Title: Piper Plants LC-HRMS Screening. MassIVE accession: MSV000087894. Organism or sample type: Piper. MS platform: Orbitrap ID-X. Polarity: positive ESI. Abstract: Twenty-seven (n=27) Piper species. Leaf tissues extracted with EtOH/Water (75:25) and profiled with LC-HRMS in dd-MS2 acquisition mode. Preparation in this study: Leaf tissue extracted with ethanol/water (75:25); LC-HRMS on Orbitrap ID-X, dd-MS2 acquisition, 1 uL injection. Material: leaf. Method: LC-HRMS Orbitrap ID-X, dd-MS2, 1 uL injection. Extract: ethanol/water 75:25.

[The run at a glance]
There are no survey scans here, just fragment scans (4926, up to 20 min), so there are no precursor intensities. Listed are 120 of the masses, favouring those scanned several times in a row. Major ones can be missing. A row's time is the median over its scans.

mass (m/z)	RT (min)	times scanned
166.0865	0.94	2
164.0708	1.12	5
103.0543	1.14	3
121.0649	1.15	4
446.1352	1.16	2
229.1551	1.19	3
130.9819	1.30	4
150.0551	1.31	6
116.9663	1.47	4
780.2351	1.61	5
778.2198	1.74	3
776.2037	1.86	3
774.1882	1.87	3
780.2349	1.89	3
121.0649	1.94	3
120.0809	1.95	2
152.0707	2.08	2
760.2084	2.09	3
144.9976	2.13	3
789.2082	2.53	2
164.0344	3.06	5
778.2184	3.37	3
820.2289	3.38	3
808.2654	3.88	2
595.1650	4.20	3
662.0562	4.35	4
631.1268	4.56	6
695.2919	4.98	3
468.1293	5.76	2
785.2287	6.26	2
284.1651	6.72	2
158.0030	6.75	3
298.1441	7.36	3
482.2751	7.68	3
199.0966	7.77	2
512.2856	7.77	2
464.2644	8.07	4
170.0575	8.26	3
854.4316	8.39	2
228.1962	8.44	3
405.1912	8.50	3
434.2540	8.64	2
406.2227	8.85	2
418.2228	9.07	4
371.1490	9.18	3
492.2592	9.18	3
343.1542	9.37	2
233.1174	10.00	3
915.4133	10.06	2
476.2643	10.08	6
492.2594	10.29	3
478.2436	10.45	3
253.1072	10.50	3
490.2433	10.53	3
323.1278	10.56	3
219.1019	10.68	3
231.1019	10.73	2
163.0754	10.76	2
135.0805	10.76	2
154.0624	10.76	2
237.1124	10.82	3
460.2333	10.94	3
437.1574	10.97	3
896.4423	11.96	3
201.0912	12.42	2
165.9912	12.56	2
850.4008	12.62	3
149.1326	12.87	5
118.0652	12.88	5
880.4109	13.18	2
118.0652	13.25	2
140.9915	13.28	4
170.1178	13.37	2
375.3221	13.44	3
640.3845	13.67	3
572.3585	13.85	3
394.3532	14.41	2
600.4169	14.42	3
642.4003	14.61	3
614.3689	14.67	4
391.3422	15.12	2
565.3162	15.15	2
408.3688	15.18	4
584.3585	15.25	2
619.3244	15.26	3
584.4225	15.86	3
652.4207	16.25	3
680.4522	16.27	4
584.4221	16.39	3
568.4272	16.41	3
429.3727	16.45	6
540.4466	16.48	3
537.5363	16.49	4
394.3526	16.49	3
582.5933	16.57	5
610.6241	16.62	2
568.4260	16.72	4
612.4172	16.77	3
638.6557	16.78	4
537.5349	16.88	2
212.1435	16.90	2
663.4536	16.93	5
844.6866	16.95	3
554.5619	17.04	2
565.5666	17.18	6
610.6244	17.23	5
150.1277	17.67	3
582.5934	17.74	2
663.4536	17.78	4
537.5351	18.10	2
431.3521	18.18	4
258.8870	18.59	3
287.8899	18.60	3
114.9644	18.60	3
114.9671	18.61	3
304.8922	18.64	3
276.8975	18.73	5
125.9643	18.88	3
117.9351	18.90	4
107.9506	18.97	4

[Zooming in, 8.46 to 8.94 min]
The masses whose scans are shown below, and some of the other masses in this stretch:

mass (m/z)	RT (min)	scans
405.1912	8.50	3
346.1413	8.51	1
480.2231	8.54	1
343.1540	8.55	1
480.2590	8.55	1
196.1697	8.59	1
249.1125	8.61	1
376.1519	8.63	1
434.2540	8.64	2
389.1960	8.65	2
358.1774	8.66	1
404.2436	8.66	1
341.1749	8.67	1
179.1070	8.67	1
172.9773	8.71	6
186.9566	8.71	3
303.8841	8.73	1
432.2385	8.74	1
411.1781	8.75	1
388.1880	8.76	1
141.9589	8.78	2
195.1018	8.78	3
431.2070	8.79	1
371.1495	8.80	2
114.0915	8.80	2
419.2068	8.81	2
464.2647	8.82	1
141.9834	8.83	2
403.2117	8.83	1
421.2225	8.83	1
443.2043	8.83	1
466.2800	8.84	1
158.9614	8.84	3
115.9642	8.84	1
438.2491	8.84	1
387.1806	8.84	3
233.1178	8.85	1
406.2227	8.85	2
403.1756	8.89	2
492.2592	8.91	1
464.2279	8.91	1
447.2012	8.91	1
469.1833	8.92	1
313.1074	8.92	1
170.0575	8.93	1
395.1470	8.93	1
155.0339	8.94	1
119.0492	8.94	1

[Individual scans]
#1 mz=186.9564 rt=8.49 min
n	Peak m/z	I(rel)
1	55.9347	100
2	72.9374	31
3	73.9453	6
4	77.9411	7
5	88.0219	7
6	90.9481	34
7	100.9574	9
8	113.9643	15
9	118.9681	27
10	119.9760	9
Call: Likely inorganic or metal-containing ion. Confidence 0.80.

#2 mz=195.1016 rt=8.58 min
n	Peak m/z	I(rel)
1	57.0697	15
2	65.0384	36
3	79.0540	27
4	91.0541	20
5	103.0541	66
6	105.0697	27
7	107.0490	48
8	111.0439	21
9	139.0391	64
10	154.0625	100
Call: Ion formula C11H15O3+; adduct and structure open. Confidence 1.00.
Peak assignments:
- 154.0625 C8H10O3+•
- 139.0391 C7H7O3+ (C4H8 lost)
- 111.0439 C6H7O2+ (C5H8O lost)
- 107.0490 C7H7O+ (C4H8O2 lost)
- 105.0697 C8H9+ (C3H6O3 lost)
- 103.0541 C8H7+ (C3H8O3 lost)
- 91.0541 C7H7+
- 79.0540 C6H7+
- 65.0384 C5H5+
- 57.0697 C4H9+

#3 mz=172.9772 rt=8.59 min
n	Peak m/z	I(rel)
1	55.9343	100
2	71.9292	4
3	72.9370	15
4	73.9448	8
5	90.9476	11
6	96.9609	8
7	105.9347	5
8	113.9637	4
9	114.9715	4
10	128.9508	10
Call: Likely inorganic or metal-containing ion. Confidence 0.80.

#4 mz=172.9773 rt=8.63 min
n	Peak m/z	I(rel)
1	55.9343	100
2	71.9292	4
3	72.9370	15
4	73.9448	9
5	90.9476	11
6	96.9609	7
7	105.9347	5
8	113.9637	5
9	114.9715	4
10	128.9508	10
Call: Likely inorganic or metal-containing ion. Confidence 0.80.

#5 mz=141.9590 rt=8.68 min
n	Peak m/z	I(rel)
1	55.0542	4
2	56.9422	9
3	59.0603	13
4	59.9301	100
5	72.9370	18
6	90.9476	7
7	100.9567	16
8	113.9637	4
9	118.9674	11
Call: Likely inorganic or metal-containing ion. Confidence 0.80.

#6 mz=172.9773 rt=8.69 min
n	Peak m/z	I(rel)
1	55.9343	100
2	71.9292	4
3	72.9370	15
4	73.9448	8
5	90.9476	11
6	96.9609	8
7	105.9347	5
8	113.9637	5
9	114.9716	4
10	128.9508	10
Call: Likely inorganic or metal-containing ion. Confidence 0.80.

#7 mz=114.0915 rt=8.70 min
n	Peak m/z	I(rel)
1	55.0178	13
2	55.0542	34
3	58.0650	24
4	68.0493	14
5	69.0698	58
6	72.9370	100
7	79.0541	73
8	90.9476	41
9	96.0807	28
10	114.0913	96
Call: C6H12NO+; most likely C6H11NO as [M+H]+. No structure assigned. Confidence 0.79.
Peak assignments:
- 114.0913 C6H12NO+ (precursor)
- 96.0807 C6H10N+ (H2O lost)
- 79.0541 C6H7+ (H2O + NH3 lost)
- 69.0698 C5H9+ (CH3NO lost)
- 68.0493 C4H6N+ (C2H6O lost)
- 58.0650 C3H8N+ (C3H4O lost)
- 55.0542 C4H7+ (C2H5NO lost)
- 55.0178 C3H3O+ (C3H9N lost)
Possible structures (probability):
- Caprolactam, OC1=NCCCCC1 as [M+H]+: 0.12
- Aminocaproic acid, NCCCCCC(=O)O as [M+H-H2O]+: 0.04
- Leucine, CC(C)CC(N)C(=O)O as [M+H-H2O]+: 0.04
- 3-iminohexan-2-one, CCCC(=N)C(C)=O as [M+H]+: 0.03
- none of these: 0.77

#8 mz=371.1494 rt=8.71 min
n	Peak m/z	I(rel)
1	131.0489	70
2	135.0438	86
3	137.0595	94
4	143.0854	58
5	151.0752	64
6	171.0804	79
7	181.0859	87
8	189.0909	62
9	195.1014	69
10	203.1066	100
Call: Ion formula C21H23O6+; adduct and structure open. Confidence 0.98.
Peak assignments:
- 203.1066 C13H15O2+
- 195.1014 C11H15O3+
- 189.0909 C12H13O2+
- 181.0859 C10H13O3+
- 171.0804 C12H11O+
- 151.0752 C9H11O2+
- 143.0854 C11H11+
- 137.0595 C8H9O2+
- 135.0438 C8H7O2+
- 131.0489 C9H7O+

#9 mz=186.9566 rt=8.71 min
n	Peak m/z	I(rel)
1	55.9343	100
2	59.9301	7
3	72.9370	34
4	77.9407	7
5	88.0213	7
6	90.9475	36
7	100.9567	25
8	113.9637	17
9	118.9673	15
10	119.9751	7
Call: Likely inorganic or metal-containing ion. Confidence 0.80.

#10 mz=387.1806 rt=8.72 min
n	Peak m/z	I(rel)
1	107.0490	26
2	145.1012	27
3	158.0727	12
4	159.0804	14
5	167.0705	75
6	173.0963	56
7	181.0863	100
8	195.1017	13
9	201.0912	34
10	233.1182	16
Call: Ion formula C22H27O6+; adduct and structure open. Confidence 1.00.
Peak assignments:
- 201.0912 C13H13O2+
- 195.1017 C11H15O3+
- 181.0863 C10H13O3+
- 173.0963 C12H13O+
- 167.0705 C9H11O3+
- 159.0804 C11H11O+
- 158.0727 C11H10O+•
- 145.1012 C11H13+
- 107.0490 C7H7O+

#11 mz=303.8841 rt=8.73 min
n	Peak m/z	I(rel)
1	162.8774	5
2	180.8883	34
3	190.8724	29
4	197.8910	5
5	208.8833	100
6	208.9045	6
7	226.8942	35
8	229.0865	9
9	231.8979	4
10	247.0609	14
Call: Likely inorganic or metal-containing ion. Confidence 0.80.

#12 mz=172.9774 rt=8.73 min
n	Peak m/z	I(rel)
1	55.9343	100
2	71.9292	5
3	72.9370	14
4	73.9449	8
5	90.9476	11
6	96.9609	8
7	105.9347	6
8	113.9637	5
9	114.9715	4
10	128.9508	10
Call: Likely inorganic or metal-containing ion. Confidence 0.80.

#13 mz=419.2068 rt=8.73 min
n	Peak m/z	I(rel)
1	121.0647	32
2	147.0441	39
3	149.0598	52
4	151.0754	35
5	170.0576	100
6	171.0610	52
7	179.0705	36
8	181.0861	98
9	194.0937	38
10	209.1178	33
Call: C23H31O7+; most likely C23H30O7 as [M+H]+. No structure assigned. Confidence 0.90.
Peak assignments:
- 209.1178 C12H17O3+
- 194.0937 C11H14O3+•
- 181.0861 C10H13O3+
- 179.0705 C10H11O3+
- 170.0576 C8H10O4+•
- 151.0754 C9H11O2+
- 149.0598 C9H9O2+
- 147.0441 C9H7O2+
- 121.0647 C8H9O+
Possible structures for C23H30O7 [M+H]+ (probability):
- COc1cc(CC(C)Oc2c(OC)cc(C=CCO)cc2OC)cc(OC)c1OC: 0.19
- C=CCc1cc(OC)c(OC(CO)Cc2cc(OC)c(OC)c(OC)c2)c(OC)c1: 0.07
- CC=Cc1cc(OC)c(OC(CO)Cc2cc(OC)c(OC)c(OC)c2)c(OC)c1: 0.06
- none of these: 0.68

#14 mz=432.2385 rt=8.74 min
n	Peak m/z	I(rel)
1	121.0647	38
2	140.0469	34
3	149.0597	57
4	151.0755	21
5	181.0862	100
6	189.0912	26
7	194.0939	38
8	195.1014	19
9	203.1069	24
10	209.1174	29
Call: C24H34NO6+; most likely C24H30O6 as [M+NH4]+. No structure assigned. Confidence 0.84.
Peak assignments:
- 209.1174 C12H17O3+
- 203.1069 C13H15O2+
- 195.1014 C11H15O3+
- 194.0939 C11H14O3+•
- 189.0912 C12H13O2+
- 181.0862 C10H13O3+
- 151.0755 C9H11O2+
- 149.0597 C9H9O2+
- 140.0469 C7H8O3+•
- 121.0647 C8H9O+

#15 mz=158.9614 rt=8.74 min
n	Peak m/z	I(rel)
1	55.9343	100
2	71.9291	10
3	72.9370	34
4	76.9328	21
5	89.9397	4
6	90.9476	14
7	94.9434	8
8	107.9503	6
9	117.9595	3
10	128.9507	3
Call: Likely salt cluster ion. Confidence 0.80.

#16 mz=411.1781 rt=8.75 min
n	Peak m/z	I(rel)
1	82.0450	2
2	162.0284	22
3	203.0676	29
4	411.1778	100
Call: Ion formula C22H28NaO6+; adduct and structure open. Confidence 0.93.
Peak assignments:
- 411.1778 C22H28NaO6+ (precursor)
- 203.0676 C10H12NaO3+
- 162.0284 C7H7NaO3+•

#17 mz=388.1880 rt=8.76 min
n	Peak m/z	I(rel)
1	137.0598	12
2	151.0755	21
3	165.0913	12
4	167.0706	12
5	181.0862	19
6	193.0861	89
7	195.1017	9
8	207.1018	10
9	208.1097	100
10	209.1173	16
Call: Small ions: 167.0706 C9H11O3+, 165.0913 C10H13O2+, 151.0755 C9H11O2+, 137.0598 C8H9O2+.

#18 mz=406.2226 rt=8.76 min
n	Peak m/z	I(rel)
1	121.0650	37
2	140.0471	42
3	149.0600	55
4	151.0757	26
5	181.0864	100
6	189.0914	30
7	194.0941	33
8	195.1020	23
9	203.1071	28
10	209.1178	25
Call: C22H32NO6+; most likely C22H28O6 as [M+NH4]+. No structure assigned. Confidence 0.99.
Peak assignments:
- 209.1178 C12H17O3+
- 203.1071 C13H15O2+
- 195.1020 C11H15O3+
- 194.0941 C11H14O3+•
- 189.0914 C12H13O2+
- 181.0864 C10H13O3+
- 151.0757 C9H11O2+
- 149.0600 C9H9O2+
- 140.0471 C7H8O3+•
- 121.0650 C8H9O+
Possible structures for C22H28O6 [M+NH4]+ (probability):
- C=CCc1ccc(OC(C)C(O)c2cc(OC)c(OC)c(OC)c2)c(OC)c1: 0.14
- none of these: 0.86

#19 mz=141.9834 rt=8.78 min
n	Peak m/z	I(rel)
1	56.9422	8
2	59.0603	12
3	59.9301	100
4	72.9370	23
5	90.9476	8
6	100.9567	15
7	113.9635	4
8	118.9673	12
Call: Likely inorganic or metal-containing ion. Confidence 0.80.

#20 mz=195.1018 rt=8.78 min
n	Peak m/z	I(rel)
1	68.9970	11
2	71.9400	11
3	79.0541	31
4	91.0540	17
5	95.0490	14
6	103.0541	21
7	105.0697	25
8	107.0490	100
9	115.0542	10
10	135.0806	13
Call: C11H15O3+; most likely C11H14O3 as [M+H]+. No structure assigned. Confidence 0.92. Class: Phenols.
Peak assignments:
- 135.0806 C9H11O+ (C2H4O2 lost)
- 115.0542 C9H7+
- 107.0490 C7H7O+ (C4H8O2 lost)
- 105.0697 C8H9+ (C3H6O3 lost)
- 103.0541 C8H7+ (C3H8O3 lost)
- 95.0490 C6H7O+
- 91.0540 C7H7+
- 79.0541 C6H7+
- 68.9970 C3HO2+
Possible structures for C11H14O3 [M+H]+ (probability):
- 2,6-Dimethoxy-4-(1-propenyl)phenol, CC=Cc1cc(OC)c(O)c(OC)c1: 0.08
- 2,4-dimethoxy-6-[(E)-prop-1-enyl]phenol, CC=Cc1cc(OC)cc(OC)c1O: 0.04
- none of these: 0.88

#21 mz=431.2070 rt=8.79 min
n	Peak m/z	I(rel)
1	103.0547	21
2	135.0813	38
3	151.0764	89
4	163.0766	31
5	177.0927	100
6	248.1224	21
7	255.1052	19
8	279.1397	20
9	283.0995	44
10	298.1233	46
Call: Ion formula C24H31O7+; adduct and structure open. Another ion of the same compound would help confirm this.

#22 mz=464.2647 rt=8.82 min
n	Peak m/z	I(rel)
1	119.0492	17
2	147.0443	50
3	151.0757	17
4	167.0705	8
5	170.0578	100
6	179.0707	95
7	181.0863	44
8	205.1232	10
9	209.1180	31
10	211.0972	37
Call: C25H38NO7+; most likely C25H34O7 as [M+NH4]+. No structure assigned. Confidence 0.96.
Peak assignments:
- 211.0972 C11H15O4+
- 209.1180 C12H17O3+
- 181.0863 C10H13O3+
- 179.0707 C10H11O3+
- 170.0578 C8H10O4+•
- 167.0705 C9H11O3+
- 151.0757 C9H11O2+
- 147.0443 C9H7O2+
- 119.0492 C8H7O+

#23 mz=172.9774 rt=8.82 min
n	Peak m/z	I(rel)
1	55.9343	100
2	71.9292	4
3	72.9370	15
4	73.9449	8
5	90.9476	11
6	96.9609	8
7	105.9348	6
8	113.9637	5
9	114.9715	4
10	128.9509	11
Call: Likely inorganic or metal-containing ion. Confidence 0.80.

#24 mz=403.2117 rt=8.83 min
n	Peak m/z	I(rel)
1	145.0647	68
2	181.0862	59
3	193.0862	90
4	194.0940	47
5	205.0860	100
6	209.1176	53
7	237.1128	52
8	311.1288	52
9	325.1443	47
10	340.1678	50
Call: C23H31O6+; most likely C23H30O6 as [M+H]+. No structure assigned. Confidence 0.84.
Peak assignments:
- 237.1128 C13H17O4+
- 209.1176 C12H17O3+
- 205.0860 C12H13O3+
- 194.0940 C11H14O3+•
- 193.0862 C11H13O3+
- 181.0862 C10H13O3+
- 145.0647 C10H9O+
Possible structures for C23H30O6 [M+H]+ (probability):
- C=CCOc1c(OC)cc(C(C)Cc2cc(OC)c(OC)c(OC)c2)cc1OC: 0.21
- C=CCc1cc(OC)c(OC(C)C(OCC)c2ccc(O)c(OC)c2)c(OC)c1: 0.05
- C=CCc1cc(OC)c(OC(C)Cc2cc(OC)c(OC)c(OC)c2)c(OC)c1: 0.03
- none of these: 0.71

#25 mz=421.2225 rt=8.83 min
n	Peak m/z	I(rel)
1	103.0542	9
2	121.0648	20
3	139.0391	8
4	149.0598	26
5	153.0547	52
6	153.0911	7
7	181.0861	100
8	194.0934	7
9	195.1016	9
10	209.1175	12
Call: C23H33O7+; most likely C23H32O7 as [M+H]+. No structure assigned. Confidence 0.90.
Peak assignments:
- 209.1175 C12H17O3+
- 195.1016 C11H15O3+
- 181.0861 C10H13O3+
- 153.0911 C9H13O2+
- 153.0547 C8H9O3+
- 149.0598 C9H9O2+
- 139.0391 C7H7O3+
- 121.0648 C8H9O+
- 103.0542 C8H7+
Possible structures for C23H32O7 [M+H]+ (probability):
- 1,5-bis(3,4,5-trimethoxyphenyl)pentan-3-ol, COc1cc(CCC(O)CCc2cc(OC)c(OC)c(OC)c2)cc(OC)c1OC: 0.14
- COc1cc(CCCO)ccc1Oc1cc(CCCO)cc(OC)c1OCCCO: 0.07
- COc1cc(CC(C)Oc2c(OC)cc(CCCO)cc2OC)cc(OC)c1OC (in silico): 0.03
- none of these: 0.76

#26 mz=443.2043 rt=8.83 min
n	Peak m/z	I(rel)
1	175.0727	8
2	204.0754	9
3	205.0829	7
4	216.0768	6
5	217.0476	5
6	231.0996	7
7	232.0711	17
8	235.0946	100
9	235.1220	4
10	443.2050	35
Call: Comes out with scan 25, and the two masses fit one molecule, C23H32O7, as [M+H]+ there and [M+Na]+ here. The ion is then C23H32NaO7+.
Peak assignments:
- 443.2050 C23H32NaO7+ (precursor)
- 235.0946 C11H16NaO4+
- 232.0711 C11H13NaO4+•
- 231.0996 C12H16NaO3+
- 217.0476 C10H10NaO4+
- 205.0829 C10H14NaO3+
- 175.0727 C9H12NaO2+

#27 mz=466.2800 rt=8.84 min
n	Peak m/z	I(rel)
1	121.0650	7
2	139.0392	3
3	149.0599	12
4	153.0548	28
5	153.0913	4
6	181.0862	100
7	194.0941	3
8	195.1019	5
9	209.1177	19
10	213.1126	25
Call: Ion formula probably C25H40NO7+. Confidence 0.87.
Peak assignments:
- 213.1126 C11H17O4+
- 209.1177 C12H17O3+
- 195.1019 C11H15O3+
- 181.0862 C10H13O3+
- 153.0913 C9H13O2+
- 153.0548 C8H9O3+
- 149.0599 C9H9O2+
- 121.0650 C8H9O+

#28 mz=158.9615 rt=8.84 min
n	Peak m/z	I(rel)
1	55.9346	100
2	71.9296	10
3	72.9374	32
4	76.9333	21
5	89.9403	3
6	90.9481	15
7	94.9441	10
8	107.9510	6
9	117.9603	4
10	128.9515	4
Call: Likely salt cluster ion. Confidence 0.80.

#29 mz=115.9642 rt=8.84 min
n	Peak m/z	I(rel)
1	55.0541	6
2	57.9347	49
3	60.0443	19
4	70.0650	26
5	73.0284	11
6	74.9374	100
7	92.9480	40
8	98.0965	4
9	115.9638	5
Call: Reads as nickel adduct ion (NiC2H4NO+). Confidence 0.86.

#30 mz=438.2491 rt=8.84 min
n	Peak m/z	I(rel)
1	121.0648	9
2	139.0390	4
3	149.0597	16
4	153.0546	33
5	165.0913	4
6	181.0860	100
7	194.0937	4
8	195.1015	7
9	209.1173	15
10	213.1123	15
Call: Elutes with scan 25, and together they fit one molecule, C23H32O7, as [M+H]+ there and [M+NH4]+ here. That would make the ion C23H36NO7+.
Peak assignments:
- 213.1123 C11H17O4+
- 209.1173 C12H17O3+
- 195.1015 C11H15O3+
- 181.0860 C10H13O3+
- 153.0546 C8H9O3+
- 149.0597 C9H9O2+
- 121.0648 C8H9O+

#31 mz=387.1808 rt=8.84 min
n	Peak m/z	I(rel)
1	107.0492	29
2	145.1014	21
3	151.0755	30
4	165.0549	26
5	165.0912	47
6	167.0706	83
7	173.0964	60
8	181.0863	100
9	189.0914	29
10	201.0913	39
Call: Ion formula C22H27O6+; adduct and structure open. Confidence 1.00.
Peak assignments:
- 201.0913 C13H13O2+
- 189.0914 C12H13O2+
- 181.0863 C10H13O3+
- 173.0964 C12H13O+
- 167.0706 C9H11O3+
- 165.0912 C10H13O2+
- 165.0549 C9H9O3+
- 151.0755 C9H11O2+
- 145.1014 C11H13+
- 107.0492 C7H7O+

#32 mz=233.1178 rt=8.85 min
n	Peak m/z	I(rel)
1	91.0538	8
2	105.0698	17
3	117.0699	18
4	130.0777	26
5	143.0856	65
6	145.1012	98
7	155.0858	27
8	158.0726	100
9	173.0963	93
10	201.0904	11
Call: Ion formula C14H17O3+; adduct and structure open. Confidence 1.00.
Peak assignments:
- 201.0904 C13H13O2+ (CH4O lost)
- 173.0963 C12H13O+ (C2H4O2 lost)
- 158.0726 C11H10O+•
- 155.0858 C12H11+ (C2H6O3 lost)
- 145.1012 C11H13+ (C3H4O3 lost)
- 143.0856 C11H11+ (C3H6O3 lost)
- 130.0777 C10H10+•
- 117.0699 C9H9+
- 105.0698 C8H9+
- 91.0538 C7H7+

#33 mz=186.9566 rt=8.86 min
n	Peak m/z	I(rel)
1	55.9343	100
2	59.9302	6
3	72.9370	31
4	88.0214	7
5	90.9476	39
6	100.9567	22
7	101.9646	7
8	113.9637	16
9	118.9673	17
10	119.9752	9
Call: Likely inorganic or metal-containing ion. Confidence 0.80.

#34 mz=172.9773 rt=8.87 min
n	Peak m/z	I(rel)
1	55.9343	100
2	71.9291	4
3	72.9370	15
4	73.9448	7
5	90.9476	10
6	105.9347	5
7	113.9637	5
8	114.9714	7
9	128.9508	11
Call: Likely inorganic or metal-containing ion. Confidence 0.80.

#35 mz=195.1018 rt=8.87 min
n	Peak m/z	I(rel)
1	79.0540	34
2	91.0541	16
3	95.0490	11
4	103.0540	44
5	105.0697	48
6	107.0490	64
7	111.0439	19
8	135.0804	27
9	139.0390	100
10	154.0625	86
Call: Ion formula C11H15O3+; adduct and structure open. Confidence 1.00.
Peak assignments:
- 154.0625 C8H10O3+•
- 139.0390 C7H7O3+ (C4H8 lost)
- 135.0804 C9H11O+ (C2H4O2 lost)
- 111.0439 C6H7O2+ (C5H8O lost)
- 107.0490 C7H7O+ (C4H8O2 lost)
- 105.0697 C8H9+ (C3H6O3 lost)
- 103.0540 C8H7+ (C3H8O3 lost)
- 95.0490 C6H7O+
- 91.0541 C7H7+
- 79.0540 C6H7+

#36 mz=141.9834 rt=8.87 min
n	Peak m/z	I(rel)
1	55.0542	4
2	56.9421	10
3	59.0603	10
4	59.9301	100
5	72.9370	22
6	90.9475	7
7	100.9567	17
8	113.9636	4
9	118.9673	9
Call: Likely inorganic or metal-containing ion. Confidence 0.80.

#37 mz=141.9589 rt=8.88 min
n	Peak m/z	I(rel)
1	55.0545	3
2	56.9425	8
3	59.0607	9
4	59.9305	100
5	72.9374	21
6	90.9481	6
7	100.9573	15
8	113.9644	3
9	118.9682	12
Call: Likely inorganic or metal-containing ion. Confidence 0.80.

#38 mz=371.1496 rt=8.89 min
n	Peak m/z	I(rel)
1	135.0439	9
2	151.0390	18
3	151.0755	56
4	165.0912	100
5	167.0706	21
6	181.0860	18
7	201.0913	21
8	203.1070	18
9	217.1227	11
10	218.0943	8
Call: Ion formula probably C21H23O6+. Confidence 0.70.
Peak assignments:
- 217.1227 C14H17O2+
- 203.1070 C13H15O2+
- 201.0913 C13H13O2+
- 181.0860 C10H13O3+
- 167.0706 C9H11O3+
- 165.0912 C10H13O2+
- 151.0755 C9H11O2+
- 151.0390 C8H7O3+
- 135.0439 C8H7O2+

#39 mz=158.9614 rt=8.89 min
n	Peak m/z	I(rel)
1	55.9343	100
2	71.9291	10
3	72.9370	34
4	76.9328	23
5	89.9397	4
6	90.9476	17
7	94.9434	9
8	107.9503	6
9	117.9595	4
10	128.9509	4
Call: Likely salt cluster ion. Confidence 0.80.

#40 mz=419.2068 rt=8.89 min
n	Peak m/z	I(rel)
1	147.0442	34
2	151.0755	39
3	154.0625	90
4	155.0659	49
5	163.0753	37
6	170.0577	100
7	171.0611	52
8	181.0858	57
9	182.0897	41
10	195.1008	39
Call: Ion formula C23H31O7+; adduct and structure open. Confidence 0.93.
Peak assignments:
- 195.1008 C11H15O3+
- 181.0858 C10H13O3+
- 170.0577 C8H10O4+•
- 163.0753 C10H11O2+
- 154.0625 C8H10O3+•
- 151.0755 C9H11O2+
- 147.0442 C9H7O2+
Possible structures for C23H30O7 [M+H]+ (probability):
- CC=Cc1cc(OC)c(OC(CO)Cc2cc(OC)c(OC)c(OC)c2)c(OC)c1: 0.14
- C=CCc1cc(OC)c(OC(CO)Cc2cc(OC)c(OC)c(OC)c2)c(OC)c1: 0.07
- none of these: 0.79

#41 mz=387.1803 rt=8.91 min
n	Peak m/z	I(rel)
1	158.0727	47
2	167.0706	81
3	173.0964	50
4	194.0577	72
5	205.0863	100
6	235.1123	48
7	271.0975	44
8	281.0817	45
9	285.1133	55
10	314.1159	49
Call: Ion formula C22H27O6+; adduct and structure open. Confidence 1.00.
Peak assignments:
- 235.1123 C17H15O+
- 205.0863 C12H13O3+
- 194.0577 C10H10O4+•
- 173.0964 C12H13O+
- 167.0706 C9H11O3+
- 158.0727 C11H10O+•

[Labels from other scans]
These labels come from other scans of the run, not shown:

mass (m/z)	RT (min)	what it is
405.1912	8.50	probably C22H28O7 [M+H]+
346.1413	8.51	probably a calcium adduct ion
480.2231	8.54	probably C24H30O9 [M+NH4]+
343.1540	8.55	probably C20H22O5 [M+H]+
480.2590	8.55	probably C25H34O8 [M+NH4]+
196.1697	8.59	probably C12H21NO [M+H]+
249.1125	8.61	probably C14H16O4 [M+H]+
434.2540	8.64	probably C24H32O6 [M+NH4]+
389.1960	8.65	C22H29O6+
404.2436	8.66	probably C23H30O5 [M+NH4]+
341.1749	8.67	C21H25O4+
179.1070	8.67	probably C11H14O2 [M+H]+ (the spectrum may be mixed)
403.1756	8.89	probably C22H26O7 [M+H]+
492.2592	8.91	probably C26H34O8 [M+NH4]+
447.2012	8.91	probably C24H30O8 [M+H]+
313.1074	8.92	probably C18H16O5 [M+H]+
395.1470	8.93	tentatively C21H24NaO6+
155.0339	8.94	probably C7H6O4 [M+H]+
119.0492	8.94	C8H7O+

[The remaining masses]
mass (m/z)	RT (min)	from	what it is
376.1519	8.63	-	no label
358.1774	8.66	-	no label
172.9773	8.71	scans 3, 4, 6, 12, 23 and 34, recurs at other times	probably an inorganic or metal-containing ion (perhaps background, or a peak's tail)
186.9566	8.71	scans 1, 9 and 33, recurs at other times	probably an inorganic or metal-containing ion (perhaps background, or a peak's tail)
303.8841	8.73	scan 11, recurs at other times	probably an inorganic or metal-containing ion (perhaps background, or a peak's tail)
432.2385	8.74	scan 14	probably C24H30O6 [M+NH4]+
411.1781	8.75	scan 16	C22H28NaO6+
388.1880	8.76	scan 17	no label
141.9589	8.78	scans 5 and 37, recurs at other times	probably an inorganic or metal-containing ion (perhaps background, or a peak's tail)
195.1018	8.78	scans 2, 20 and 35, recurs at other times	probably C11H14O3 [M+H]+ (perhaps background, or a peak's tail)
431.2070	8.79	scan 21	probably C24H31O7+
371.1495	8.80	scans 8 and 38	C21H23O6+
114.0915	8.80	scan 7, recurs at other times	probably C6H11NO [M+H]+ (perhaps background, or a peak's tail)
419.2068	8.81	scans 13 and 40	probably C23H30O7 [M+H]+
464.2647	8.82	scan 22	probably C25H34O7 [M+NH4]+
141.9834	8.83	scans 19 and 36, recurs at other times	probably an inorganic or metal-containing ion (perhaps background, or a peak's tail)
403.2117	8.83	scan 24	probably C23H30O6 [M+H]+
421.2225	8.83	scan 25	probably C23H32O7 [M+H]+
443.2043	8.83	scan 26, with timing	probably [M+Na]+ of the molecule that gives 421.2225 (C23H32O7)
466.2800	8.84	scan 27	tentatively C25H40NO7+
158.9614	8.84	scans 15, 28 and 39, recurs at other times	probably a salt cluster ion (perhaps background, or a peak's tail)
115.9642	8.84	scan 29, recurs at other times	probably a nickel adduct ion (perhaps background, or a peak's tail)
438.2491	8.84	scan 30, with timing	probably [M+NH4]+ of the molecule that gives 421.2225 (C23H32O7)
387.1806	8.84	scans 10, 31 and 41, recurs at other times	C22H27O6+ (perhaps background, or a peak's tail)
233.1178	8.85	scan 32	C14H17O3+
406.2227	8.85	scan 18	probably C22H28O6 [M+NH4]+
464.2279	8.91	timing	probably [M+NH4]+ of the molecule that gives 447.2012 (C24H30O8)
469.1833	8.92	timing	probably [M+Na]+ of the molecule that gives 447.2012 (C24H30O8)
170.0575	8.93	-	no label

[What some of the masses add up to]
- At 8.83 min, 3 masses probably come from one molecule, C23H32O7: 421.2225 [M+H]+, 443.2043 [M+Na]+ and 438.2491 [M+NH4]+.
- At 8.91 min, 3 masses probably come from one molecule, C24H30O8: 447.2012 [M+H]+, 469.1833 [M+Na]+ and 464.2279 [M+NH4]+.